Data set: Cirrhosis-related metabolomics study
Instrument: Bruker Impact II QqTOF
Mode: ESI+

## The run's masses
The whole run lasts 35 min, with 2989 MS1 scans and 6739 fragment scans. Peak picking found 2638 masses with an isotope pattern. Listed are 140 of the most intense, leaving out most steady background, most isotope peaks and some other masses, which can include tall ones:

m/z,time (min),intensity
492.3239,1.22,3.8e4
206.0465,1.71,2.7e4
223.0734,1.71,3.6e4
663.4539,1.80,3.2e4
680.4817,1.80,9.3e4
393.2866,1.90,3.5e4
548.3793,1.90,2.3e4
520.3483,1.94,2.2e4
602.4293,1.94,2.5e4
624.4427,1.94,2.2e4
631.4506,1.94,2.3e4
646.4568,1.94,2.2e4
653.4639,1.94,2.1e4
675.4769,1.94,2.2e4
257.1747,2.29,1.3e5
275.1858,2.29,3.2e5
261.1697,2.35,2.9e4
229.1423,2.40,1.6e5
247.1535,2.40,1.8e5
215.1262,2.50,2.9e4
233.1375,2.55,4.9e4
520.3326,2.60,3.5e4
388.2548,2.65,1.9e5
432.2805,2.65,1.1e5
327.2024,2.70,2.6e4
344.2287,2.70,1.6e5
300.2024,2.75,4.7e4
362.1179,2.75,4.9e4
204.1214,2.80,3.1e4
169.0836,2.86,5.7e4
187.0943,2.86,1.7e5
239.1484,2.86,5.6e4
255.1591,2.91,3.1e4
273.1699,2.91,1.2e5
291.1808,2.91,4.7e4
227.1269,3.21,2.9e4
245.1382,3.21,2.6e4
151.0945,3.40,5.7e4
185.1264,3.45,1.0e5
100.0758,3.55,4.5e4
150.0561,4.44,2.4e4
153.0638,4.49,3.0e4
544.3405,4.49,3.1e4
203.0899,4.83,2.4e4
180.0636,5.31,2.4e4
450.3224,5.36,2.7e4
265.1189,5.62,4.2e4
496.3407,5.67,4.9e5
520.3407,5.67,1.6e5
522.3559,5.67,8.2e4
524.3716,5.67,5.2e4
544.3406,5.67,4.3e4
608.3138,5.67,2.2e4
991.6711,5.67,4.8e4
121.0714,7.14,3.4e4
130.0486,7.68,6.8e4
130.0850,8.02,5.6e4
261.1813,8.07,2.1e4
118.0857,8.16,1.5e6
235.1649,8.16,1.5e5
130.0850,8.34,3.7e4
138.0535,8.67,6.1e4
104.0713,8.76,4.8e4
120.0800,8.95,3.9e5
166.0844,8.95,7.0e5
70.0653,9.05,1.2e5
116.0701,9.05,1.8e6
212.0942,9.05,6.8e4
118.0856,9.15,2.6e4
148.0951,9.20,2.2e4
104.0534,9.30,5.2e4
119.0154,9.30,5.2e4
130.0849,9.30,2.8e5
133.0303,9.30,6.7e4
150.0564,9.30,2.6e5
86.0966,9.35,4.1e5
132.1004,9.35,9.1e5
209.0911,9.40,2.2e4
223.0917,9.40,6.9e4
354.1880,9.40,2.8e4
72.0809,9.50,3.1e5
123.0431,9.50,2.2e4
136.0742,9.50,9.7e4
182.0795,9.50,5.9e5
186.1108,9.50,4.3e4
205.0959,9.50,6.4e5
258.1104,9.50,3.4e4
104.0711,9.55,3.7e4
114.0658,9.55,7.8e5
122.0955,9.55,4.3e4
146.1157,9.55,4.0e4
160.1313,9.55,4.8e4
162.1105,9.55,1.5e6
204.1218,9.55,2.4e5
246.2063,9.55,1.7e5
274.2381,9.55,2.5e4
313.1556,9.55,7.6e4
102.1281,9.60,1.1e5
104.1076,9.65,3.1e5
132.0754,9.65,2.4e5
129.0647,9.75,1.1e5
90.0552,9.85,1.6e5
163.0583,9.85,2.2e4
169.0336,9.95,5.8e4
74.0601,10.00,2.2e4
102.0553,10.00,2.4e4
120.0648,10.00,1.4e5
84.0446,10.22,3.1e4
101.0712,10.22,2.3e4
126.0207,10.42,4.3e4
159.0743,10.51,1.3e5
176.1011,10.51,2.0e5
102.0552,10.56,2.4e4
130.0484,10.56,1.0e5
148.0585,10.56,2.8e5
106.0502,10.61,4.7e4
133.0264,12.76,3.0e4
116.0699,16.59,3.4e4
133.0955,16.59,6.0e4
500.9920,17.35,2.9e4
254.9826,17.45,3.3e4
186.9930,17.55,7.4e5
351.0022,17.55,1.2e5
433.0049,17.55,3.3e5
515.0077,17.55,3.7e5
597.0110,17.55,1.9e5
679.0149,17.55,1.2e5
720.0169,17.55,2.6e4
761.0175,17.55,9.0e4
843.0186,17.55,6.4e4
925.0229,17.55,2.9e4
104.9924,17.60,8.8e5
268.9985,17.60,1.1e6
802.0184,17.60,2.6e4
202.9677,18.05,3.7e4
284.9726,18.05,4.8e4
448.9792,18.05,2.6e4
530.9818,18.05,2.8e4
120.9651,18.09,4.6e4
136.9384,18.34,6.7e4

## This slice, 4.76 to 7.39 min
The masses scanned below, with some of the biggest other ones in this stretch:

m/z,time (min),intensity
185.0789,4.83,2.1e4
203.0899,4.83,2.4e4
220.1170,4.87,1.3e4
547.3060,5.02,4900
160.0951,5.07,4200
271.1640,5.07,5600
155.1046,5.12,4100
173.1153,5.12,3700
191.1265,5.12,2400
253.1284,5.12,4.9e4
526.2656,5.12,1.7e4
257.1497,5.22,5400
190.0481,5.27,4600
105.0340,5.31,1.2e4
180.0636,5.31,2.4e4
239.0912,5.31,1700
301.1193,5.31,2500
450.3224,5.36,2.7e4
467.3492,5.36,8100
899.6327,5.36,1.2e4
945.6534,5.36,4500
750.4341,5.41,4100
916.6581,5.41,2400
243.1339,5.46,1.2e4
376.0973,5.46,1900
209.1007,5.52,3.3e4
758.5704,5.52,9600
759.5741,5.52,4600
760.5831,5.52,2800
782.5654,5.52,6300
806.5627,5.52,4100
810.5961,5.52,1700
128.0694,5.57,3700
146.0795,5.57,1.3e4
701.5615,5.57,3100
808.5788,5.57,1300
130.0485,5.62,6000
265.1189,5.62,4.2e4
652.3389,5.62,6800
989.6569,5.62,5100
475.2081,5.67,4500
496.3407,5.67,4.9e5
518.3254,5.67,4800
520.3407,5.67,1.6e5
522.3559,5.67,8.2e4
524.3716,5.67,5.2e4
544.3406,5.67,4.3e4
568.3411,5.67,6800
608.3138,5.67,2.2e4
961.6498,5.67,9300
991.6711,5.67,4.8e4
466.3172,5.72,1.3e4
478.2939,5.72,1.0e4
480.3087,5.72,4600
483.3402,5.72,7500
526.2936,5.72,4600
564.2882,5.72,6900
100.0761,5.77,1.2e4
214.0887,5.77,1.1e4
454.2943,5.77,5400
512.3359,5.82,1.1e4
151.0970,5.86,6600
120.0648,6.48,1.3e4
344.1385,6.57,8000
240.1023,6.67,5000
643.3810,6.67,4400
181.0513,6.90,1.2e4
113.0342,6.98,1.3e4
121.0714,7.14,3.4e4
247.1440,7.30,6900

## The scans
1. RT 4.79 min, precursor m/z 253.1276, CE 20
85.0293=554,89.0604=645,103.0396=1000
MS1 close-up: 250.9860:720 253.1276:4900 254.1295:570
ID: Best ion formula, uncertain: C10H21O7+.
Assigned peaks: m/z 85.0293 C4H5O2+; m/z 89.0604 C4H9O2+; m/z 103.0396 C4H7O3+
Chance of each structure for C10H20O7 [M+H]+: O=C(CO)OCCOCCOCCOCCO 0.33; not listed 0.67

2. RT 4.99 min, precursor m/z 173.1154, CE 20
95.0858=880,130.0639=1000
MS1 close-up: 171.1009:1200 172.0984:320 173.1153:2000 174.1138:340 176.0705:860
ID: Best ion formula, uncertain: C9H17O3+. A better scan would help confirm this.
Assigned peaks: m/z 95.0858 C7H11+ (C2H6O3 lost)

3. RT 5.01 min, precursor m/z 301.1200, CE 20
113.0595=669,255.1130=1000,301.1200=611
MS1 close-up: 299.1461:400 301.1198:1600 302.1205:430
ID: Best ion formula, uncertain: C16H17N2O4+.
Assigned peaks: m/z 113.0595 C6H9O2+; m/z 255.1130 C15H15N2O2+ (CH2O2 lost); m/z 301.1200 C16H17N2O4+ precursor

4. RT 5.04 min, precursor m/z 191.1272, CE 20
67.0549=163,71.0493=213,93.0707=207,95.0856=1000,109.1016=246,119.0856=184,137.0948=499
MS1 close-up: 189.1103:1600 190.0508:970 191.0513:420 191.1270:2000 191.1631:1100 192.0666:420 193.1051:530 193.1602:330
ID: C9H19O4+; most likely C9H18O4 as [M+H]+. No structure assigned.
Assigned peaks: m/z 67.0549 C5H7+; m/z 71.0493 C4H7O+; m/z 93.0707 C7H9+; m/z 95.0856 C7H11+; m/z 109.1016 C8H13+; m/z 119.0856 C9H11+; m/z 137.0948 C9H13O+ (3 H2O lost)
Chance of each structure for C9H18O4 [M+H]+: 3,8-dihydroxynonanoic acid, CC(O)CCCCC(O)CC(=O)O 0.08; 3,9-dihydroxynonanoic acid, O=C(O)CC(O)CCCCCCO 0.03; not listed 0.89

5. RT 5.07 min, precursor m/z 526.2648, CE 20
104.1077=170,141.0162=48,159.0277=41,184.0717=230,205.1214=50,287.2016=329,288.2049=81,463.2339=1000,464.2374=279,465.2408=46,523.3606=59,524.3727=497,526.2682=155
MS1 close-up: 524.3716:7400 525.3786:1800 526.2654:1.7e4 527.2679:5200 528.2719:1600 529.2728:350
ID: C26H40NO10+; most likely C26H36O10 as [M+NH4]+. No structure assigned.
Assigned peaks: m/z 141.0162 C6H5O4+; m/z 159.0277 C6H7O5+; m/z 205.1214 C13H17O2+; m/z 287.2016 C19H27O2+; m/z 463.2339 C25H35O8+ (CH5NO2 lost); m/z 526.2682 C26H40NO10+ precursor

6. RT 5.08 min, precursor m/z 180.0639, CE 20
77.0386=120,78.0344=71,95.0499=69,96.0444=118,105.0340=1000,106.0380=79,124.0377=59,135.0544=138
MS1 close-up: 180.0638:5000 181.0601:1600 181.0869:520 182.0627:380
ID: Tentatively Hippuric acid, O=C(O)CNC(=O)c1ccccc1 (C9H9NO3, [M+H]+). A better scan would help confirm this.
Assigned peaks: m/z 77.0386 C6H5+; m/z 78.0344 C5H4N+; m/z 95.0499 C6H7O+ (C3H3NO2 lost); m/z 96.0444 C5H6NO+ (C4H4O2 lost); m/z 105.0340 C7H5O+ (C2H5NO2 lost); m/z 124.0377 C6H6NO2+ (C3H4O lost)
Chance of each structure for C9H9NO3 [M+H]+: Hippuric acid, O=C(O)CNC(=O)c1ccccc1 0.62; not listed 0.38

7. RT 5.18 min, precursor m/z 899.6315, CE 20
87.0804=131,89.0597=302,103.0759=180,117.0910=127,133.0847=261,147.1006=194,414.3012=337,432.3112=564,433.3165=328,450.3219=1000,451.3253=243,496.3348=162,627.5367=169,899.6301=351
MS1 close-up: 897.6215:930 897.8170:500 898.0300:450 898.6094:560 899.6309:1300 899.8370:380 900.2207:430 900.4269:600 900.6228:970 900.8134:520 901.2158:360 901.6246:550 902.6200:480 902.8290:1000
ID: Best ion formula, uncertain: C52H87N2O10+.
Assigned peaks: m/z 87.0804 C5H11O+; m/z 103.0759 C5H11O2+; m/z 117.0910 C6H13O2+; m/z 147.1006 C7H15O3+; m/z 414.3012 C26H40NO3+; m/z 432.3112 C26H42NO4+; m/z 450.3219 C26H44NO5+; m/z 899.6301 C52H87N2O10+ precursor

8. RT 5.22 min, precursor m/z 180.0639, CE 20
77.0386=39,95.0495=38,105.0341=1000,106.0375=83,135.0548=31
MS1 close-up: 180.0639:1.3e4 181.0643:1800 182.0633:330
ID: Best ion formula, uncertain: C9H10NO3+. Likely class: Benzene and substituted derivatives. A better scan would help confirm this.
Assigned peaks: m/z 105.0341 C7H5O+ (C2H5NO2 lost)

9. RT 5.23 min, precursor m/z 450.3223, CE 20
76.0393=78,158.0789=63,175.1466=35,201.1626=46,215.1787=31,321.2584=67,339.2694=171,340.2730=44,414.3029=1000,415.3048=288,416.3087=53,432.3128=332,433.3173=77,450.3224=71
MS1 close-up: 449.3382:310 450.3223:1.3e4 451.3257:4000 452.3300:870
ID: Glycoursodeoxycholic acid, CC(CCC(=O)NCC(=O)O)C1CCC2C3C(O)CC4CC(O)CCC4(C)C3CCC12C or a close isomer (C26H43NO5, [M+H]+).
Assigned peaks: m/z 76.0393 C2H6NO2+; m/z 201.1626 C15H21+; m/z 321.2584 C24H33+; m/z 339.2694 C24H35O+; m/z 414.3029 C26H40NO3+ (2 H2O lost); m/z 432.3128 C26H42NO4+ (H2O lost); m/z 450.3224 C26H44NO5+ precursor

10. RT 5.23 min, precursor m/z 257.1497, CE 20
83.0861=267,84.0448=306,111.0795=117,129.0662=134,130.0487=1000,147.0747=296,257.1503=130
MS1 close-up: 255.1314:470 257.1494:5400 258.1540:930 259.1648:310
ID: C12H21N2O4+; most likely C12H20N2O4 as [M+H]+. No structure assigned.
Assigned peaks: m/z 83.0861 C6H11+; m/z 84.0448 C4H6NO+; m/z 111.0795 C7H11O+; m/z 129.0662 C5H9N2O2+; m/z 130.0487 C5H8NO3+; m/z 147.0747 C5H11N2O3+; m/z 257.1503 C12H21N2O4+ precursor
Chance of each structure for C12H20N2O4 [M+H]+: N(2)-[(2E)-3-methylhex-2-enoyl]-glutamine, CCCC(C)=CC(=O)NC(CCC(N)=O)C(=O)O 0.15; 5-amino-2-(hept-2-enoylamino)-5-oxopentanoic acid, CCCCC=CC(=O)NC(CCC(N)=O)C(=O)O (in silico) 0.14; not listed 0.71

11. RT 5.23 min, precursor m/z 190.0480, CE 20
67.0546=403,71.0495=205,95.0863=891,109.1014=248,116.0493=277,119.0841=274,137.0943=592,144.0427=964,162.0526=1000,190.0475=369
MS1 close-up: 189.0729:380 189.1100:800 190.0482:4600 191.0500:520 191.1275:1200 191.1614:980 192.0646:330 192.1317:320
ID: Ion formula C10H8NO3+; adduct and structure open. A better scan would help confirm this.

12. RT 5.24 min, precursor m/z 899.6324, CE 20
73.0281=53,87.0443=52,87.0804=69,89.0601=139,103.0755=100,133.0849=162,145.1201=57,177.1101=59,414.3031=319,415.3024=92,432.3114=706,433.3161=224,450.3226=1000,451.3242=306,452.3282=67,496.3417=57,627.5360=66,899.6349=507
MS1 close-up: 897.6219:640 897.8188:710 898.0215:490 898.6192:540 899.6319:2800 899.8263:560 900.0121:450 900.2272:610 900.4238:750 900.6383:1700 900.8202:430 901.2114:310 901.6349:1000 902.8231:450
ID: Appears at about the same time as scan 9, and the two masses fit one molecule, C26H43NO5, as [M+H]+ there and [2M+H]+ here. So this ion is probably C52H87N2O10+.
Assigned peaks: m/z 73.0281 C3H5O2+; m/z 87.0443 C4H7O2+; m/z 87.0804 C5H11O+; m/z 103.0755 C5H11O2+; m/z 432.3114 C26H42NO4+; m/z 450.3226 C26H44NO5+; m/z 899.6349 C52H87N2O10+ precursor

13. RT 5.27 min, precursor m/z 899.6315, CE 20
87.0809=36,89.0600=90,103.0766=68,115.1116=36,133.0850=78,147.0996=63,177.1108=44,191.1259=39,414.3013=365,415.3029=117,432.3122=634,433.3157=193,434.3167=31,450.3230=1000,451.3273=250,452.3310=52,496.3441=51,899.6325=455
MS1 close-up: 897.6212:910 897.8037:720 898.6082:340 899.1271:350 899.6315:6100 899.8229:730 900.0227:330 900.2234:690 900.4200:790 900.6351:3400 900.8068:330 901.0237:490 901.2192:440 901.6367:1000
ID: Comes out with scan 9, and the two masses fit one molecule, C26H43NO5, as [M+H]+ there and [2M+H]+ here. The ion is then C52H87N2O10+.
Assigned peaks: m/z 103.0766 C5H11O2+; m/z 147.0996 C7H15O3+; m/z 414.3013 C26H40NO3+; m/z 432.3122 C26H42NO4+; m/z 450.3230 C26H44NO5+; m/z 899.6325 C52H87N2O10+ precursor

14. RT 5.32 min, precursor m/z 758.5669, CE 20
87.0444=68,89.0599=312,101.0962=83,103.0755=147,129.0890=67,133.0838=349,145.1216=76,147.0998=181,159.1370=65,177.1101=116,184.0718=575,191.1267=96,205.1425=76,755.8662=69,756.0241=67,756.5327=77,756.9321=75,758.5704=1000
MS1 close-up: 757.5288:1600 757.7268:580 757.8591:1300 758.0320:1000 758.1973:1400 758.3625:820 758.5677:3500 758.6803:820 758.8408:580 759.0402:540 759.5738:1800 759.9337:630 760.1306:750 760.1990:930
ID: Best ion formula, uncertain: C42H81NO8P+. The spectrum may be mixed.
Assigned peaks: m/z 87.0444 C4H7O2+; m/z 101.0962 C6H13O+; m/z 103.0755 C5H11O2+; m/z 129.0890 C7H13O2+; m/z 145.1216 C8H17O2+; m/z 147.0998 C7H15O3+; m/z 159.1370 C9H19O2+; m/z 184.0718 C5H15NO4P+; m/z 191.1267 C9H19O4+; m/z 205.1425 C10H21O4+; m/z 758.5704 C42H81NO8P+ precursor

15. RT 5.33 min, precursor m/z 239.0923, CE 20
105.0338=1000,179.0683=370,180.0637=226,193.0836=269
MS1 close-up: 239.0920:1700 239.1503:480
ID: Best ion formula, uncertain: C12H15O5+.
Assigned peaks: m/z 105.0338 C7H5O+; m/z 179.0683 C10H11O3+ (C2H4O2 lost); m/z 193.0836 C11H13O3+ (CH2O2 lost)
Chance of each structure for C12H14O5 [M+H]+: [(2R)-1-acetyloxy-3-hydroxypropan-2-yl] benzoate, CC(=O)OCC(CO)OC(=O)c1ccccc1 0.11; [(2R)-3-acetyloxy-2-hydroxypropyl] benzoate, CC(=O)OCC(O)COC(=O)c1ccccc1 0.04; not listed 0.85

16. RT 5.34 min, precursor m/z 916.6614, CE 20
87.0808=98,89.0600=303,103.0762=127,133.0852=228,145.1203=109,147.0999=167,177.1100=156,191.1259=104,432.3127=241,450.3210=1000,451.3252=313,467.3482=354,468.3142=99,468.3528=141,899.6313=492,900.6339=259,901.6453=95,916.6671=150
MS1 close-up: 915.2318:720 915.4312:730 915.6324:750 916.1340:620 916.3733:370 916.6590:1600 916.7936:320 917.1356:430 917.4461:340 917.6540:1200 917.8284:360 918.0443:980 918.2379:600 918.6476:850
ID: Comes out with scan 9, and together they fit one molecule, C26H43NO5, as [M+H]+ there and [2M+NH4]+ here. So this ion is probably C52H90N3O10+.
Assigned peaks: m/z 87.0808 C5H11O+; m/z 103.0762 C5H11O2+; m/z 432.3127 C26H42NO4+; m/z 899.6313 C52H87N2O10+ (NH3 lost); m/z 900.6339 C51H86N3O10+ (CH4 lost); m/z 916.6671 C52H90N3O10+ precursor

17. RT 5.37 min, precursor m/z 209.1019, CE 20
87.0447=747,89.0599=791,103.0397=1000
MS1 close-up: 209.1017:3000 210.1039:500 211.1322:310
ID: Best ion formula, uncertain: C8H17O6+.
Assigned peaks: m/z 87.0447 C4H7O2+; m/z 89.0599 C4H9O2+; m/z 103.0397 C4H7O3+

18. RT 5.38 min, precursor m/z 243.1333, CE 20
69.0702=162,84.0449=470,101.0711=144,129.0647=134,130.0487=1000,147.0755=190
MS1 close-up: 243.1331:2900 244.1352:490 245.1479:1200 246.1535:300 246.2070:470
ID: C11H19N2O4+; most likely C11H18N2O4 as [M+H]+. No structure assigned. A better scan would help confirm this.
Assigned peaks: m/z 69.0702 C5H9+; m/z 84.0449 C4H6NO+; m/z 101.0711 C4H9N2O+; m/z 129.0647 C5H9N2O2+; m/z 130.0487 C5H8NO3+; m/z 147.0755 C5H11N2O3+ (C6H8O lost)
Chance of each structure for C11H18N2O4 [M+H]+: Pyroglutamylleucine, CC(C)CC(NC(=O)C1CCC(=O)N1)C(=O)O 0.21; not listed 0.79

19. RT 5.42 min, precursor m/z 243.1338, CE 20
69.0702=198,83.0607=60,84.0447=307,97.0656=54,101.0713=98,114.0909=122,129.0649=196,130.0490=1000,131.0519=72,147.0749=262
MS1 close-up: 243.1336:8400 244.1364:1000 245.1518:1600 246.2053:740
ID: C11H19N2O4+; most likely C11H18N2O4 as [M+H]+. No structure assigned.
Assigned peaks: m/z 69.0702 C5H9+; m/z 83.0607 C4H7N2+; m/z 84.0447 C4H6NO+; m/z 97.0656 C6H9O+; m/z 101.0713 C4H9N2O+; m/z 114.0909 C6H12NO+; m/z 129.0649 C5H9N2O2+; m/z 130.0490 C5H8NO3+; m/z 147.0749 C5H11N2O3+ (C6H8O lost)

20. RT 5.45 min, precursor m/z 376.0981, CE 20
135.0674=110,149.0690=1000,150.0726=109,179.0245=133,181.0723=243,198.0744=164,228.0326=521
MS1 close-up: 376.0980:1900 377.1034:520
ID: Likely COc1ccc2nc(S(=O)Cc3ncc(C(=O)O)c(OC)c3C)[nH]c2c1 (C17H17N3O5S, [M+H]+).
Assigned peaks: m/z 149.0690 C8H9N2O+ (*c1nc2ccc(OC)cc2[nH]1); m/z 198.0744 C9H12NO4+; m/z 228.0326 C9H10NO4S+ (*S(=O)Cc1ncc(C(=O)O)c(OC)c1C)
Chance of each structure for C17H17N3O5S [M+H]+: COc1ccc2nc(S(=O)Cc3ncc(C(=O)O)c(OC)c3C)[nH]c2c1 0.74; not listed 0.26

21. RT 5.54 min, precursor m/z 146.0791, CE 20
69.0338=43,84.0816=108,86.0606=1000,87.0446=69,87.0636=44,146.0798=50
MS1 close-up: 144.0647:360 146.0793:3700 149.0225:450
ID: Likely 4-acetamidobutanoate, CC(=O)NCCCC(=O)O (C6H11NO3, [M+H]+).
Assigned peaks: m/z 69.0338 C4H5O+ (C2H7NO2 lost); m/z 84.0816 C5H10N+ (CH2O3 lost); m/z 86.0606 C4H8NO+ (*CCNC(C)=O); m/z 87.0446 C4H7O2+ (*CCCC(=O)O); m/z 146.0798 C6H12NO3+ precursor
Chance of each structure for C6H11NO3 [M+H]+: 4-acetamidobutanoate, CC(=O)NCCCC(=O)O 0.76; not listed 0.24

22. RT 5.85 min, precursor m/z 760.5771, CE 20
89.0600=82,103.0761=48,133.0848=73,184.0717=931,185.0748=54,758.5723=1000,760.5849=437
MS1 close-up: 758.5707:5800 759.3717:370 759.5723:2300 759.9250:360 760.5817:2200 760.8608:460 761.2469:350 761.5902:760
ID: Ion formula C42H83NO8P+; adduct and structure open. A better scan would help confirm this.

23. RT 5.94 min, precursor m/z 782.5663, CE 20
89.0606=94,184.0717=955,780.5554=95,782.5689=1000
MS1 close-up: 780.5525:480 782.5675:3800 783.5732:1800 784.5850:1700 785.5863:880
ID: C44H81NO8P+; most likely C44H80NO8P as [M+H]+. No structure assigned. Likely class: Glycerophospholipids.
Assigned peaks: m/z 184.0717 C5H15NO4P+; m/z 782.5689 C44H81NO8P+ precursor

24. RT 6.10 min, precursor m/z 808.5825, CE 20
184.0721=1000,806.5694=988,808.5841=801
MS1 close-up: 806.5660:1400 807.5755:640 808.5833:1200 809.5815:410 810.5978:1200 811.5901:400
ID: Ion formula C44H84NNaO8P+; adduct and structure open. Another ion of the same compound would help confirm this.

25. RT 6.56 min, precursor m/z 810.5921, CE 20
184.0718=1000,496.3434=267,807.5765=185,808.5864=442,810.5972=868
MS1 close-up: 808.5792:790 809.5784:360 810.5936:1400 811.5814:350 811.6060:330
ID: Likely the lipid PC 38:4 (C46H84NO8P, [M+H]+).
Assigned peaks: m/z 184.0718 C5H15NO4P+; m/z 496.3434 C24H51NO7P+; m/z 810.5972 C46H85NO8P+ precursor

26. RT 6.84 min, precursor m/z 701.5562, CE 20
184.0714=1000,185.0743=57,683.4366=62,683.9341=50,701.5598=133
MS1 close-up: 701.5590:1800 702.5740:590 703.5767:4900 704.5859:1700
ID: Likely the lipid SM 34:2;O2 (C39H77N2O6P, [M+H]+).
Assigned peaks: m/z 184.0714 C5H15NO4P+; m/z 701.5598 C39H78N2O6P+ precursor

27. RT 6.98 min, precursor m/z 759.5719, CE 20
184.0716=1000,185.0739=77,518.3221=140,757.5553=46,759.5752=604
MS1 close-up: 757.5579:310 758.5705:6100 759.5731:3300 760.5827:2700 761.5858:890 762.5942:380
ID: Likely the lipid PC 34:2 (C42H80NO8P, [M+H]+). The selected precursor is its M+1 isotope peak.

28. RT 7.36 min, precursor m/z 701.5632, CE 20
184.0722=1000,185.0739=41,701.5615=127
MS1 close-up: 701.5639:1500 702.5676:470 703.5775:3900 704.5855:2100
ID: C39H78N2O6P+; most likely C39H77N2O6P as [M+H]+. No structure assigned. A better scan would help confirm this.
Assigned peaks: m/z 184.0722 C5H15NO4P+; m/z 701.5615 C39H78N2O6P+ precursor

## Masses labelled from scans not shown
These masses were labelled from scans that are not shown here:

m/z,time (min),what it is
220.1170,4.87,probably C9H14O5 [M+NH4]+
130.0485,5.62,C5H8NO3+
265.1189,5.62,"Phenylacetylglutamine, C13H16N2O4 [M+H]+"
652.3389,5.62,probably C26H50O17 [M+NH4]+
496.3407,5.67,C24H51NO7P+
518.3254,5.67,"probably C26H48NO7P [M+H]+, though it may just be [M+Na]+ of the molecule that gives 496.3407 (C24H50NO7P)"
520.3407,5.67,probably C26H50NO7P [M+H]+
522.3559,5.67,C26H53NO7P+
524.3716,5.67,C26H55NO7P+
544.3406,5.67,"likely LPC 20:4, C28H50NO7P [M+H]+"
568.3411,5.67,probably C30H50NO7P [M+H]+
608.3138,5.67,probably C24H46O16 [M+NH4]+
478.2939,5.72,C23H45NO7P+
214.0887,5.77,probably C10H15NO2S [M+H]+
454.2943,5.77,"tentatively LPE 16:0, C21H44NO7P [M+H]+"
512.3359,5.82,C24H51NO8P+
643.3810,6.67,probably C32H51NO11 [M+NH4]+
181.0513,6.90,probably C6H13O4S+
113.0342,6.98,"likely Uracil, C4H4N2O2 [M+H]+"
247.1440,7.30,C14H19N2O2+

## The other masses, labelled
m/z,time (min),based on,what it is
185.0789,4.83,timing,probably [M+H-H2O]+ of the molecule that gives 220.1170 (C9H14O5)
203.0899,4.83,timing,probably [M+H]+ of the molecule that gives 220.1170 (C9H14O5)
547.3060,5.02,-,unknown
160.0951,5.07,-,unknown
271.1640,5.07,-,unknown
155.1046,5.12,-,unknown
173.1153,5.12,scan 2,tentatively C9H17O3+
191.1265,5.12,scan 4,probably C9H18O4 [M+H]+
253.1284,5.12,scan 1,tentatively C10H21O7+
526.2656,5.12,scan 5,probably C26H36O10 [M+NH4]+
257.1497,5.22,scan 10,probably C12H20N2O4 [M+H]+
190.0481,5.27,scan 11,probably C10H8NO3+
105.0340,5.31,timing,probably an in-source fragment of the molecule that gives 180.0636 (tentatively Hippuric acid)
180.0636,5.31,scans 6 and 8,"tentatively Hippuric acid, C9H9NO3 [M+H]+"
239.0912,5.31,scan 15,tentatively C12H15O5+
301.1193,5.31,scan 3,tentatively C16H17N2O4+
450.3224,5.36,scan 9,"Glycoursodeoxycholic acid or an isomer, C26H43NO5 [M+H]+"
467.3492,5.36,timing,probably [M+NH4]+ of the molecule that gives 450.3224 (Glycoursodeoxycholic acid or an isomer)
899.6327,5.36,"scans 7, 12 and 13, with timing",probably [2M+H]+ of the molecule that gives 450.3224 (Glycoursodeoxycholic acid or an isomer)
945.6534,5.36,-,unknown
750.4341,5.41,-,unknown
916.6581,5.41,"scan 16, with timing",probably [2M+NH4]+ of the molecule that gives 450.3224 (Glycoursodeoxycholic acid or an isomer)
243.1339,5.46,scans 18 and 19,probably C11H18N2O4 [M+H]+
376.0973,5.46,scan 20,"likely COc1ccc2nc(S(=O)Cc3ncc(C(=O)O)c(OC)c3C)[nH]c2c1, C17H17N3O5S [M+H]+"
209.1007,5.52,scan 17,tentatively C8H17O6+
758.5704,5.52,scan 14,tentatively C42H81NO8P+ (the spectrum may be mixed)
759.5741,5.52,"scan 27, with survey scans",probably an isotope peak of 758.5704
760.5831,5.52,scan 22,probably C42H83NO8P+
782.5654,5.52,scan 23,probably C44H80NO8P [M+H]+
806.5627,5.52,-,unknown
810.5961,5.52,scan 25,"likely PC 38:4, C46H84NO8P [M+H]+"
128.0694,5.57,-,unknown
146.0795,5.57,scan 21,"likely 4-acetamidobutanoate, C6H11NO3 [M+H]+"
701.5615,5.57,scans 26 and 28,"likely SM 34:2;O2, C39H77N2O6P [M+H]+"
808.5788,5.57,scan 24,probably C44H84NNaO8P+
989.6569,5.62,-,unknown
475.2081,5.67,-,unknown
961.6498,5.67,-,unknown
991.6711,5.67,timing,probably [2M+H]+ of the molecule that gives 496.3407 (C24H50NO7P)
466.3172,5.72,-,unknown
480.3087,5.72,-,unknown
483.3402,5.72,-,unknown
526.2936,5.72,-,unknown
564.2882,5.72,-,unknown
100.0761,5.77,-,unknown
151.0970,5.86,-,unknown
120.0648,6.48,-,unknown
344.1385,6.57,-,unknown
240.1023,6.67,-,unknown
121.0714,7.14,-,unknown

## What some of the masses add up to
- At 4.87 min, 3 masses probably come from one molecule, C9H14O5: 220.1170 [M+NH4]+, 203.0899 [M+H]+ and 185.0789 [M+H-H2O]+.
- At 5.31 min, 2 masses probably come from one molecule, tentatively Hippuric acid (C9H9NO3): 180.0636 [M+H]+ and 105.0340 fragment.
- At 5.36 min, 4 masses probably come from one molecule, Glycoursodeoxycholic acid or an isomer (C26H43NO5): 450.3224 [M+H]+, 467.3492 [M+NH4]+, 899.6327 [2M+H]+ and 916.6581 [2M+NH4]+.
- At 5.67 min, 2 masses probably come from one molecule, C24H50NO7P: 496.3407 [M+H]+ and 991.6711 [2M+H]+.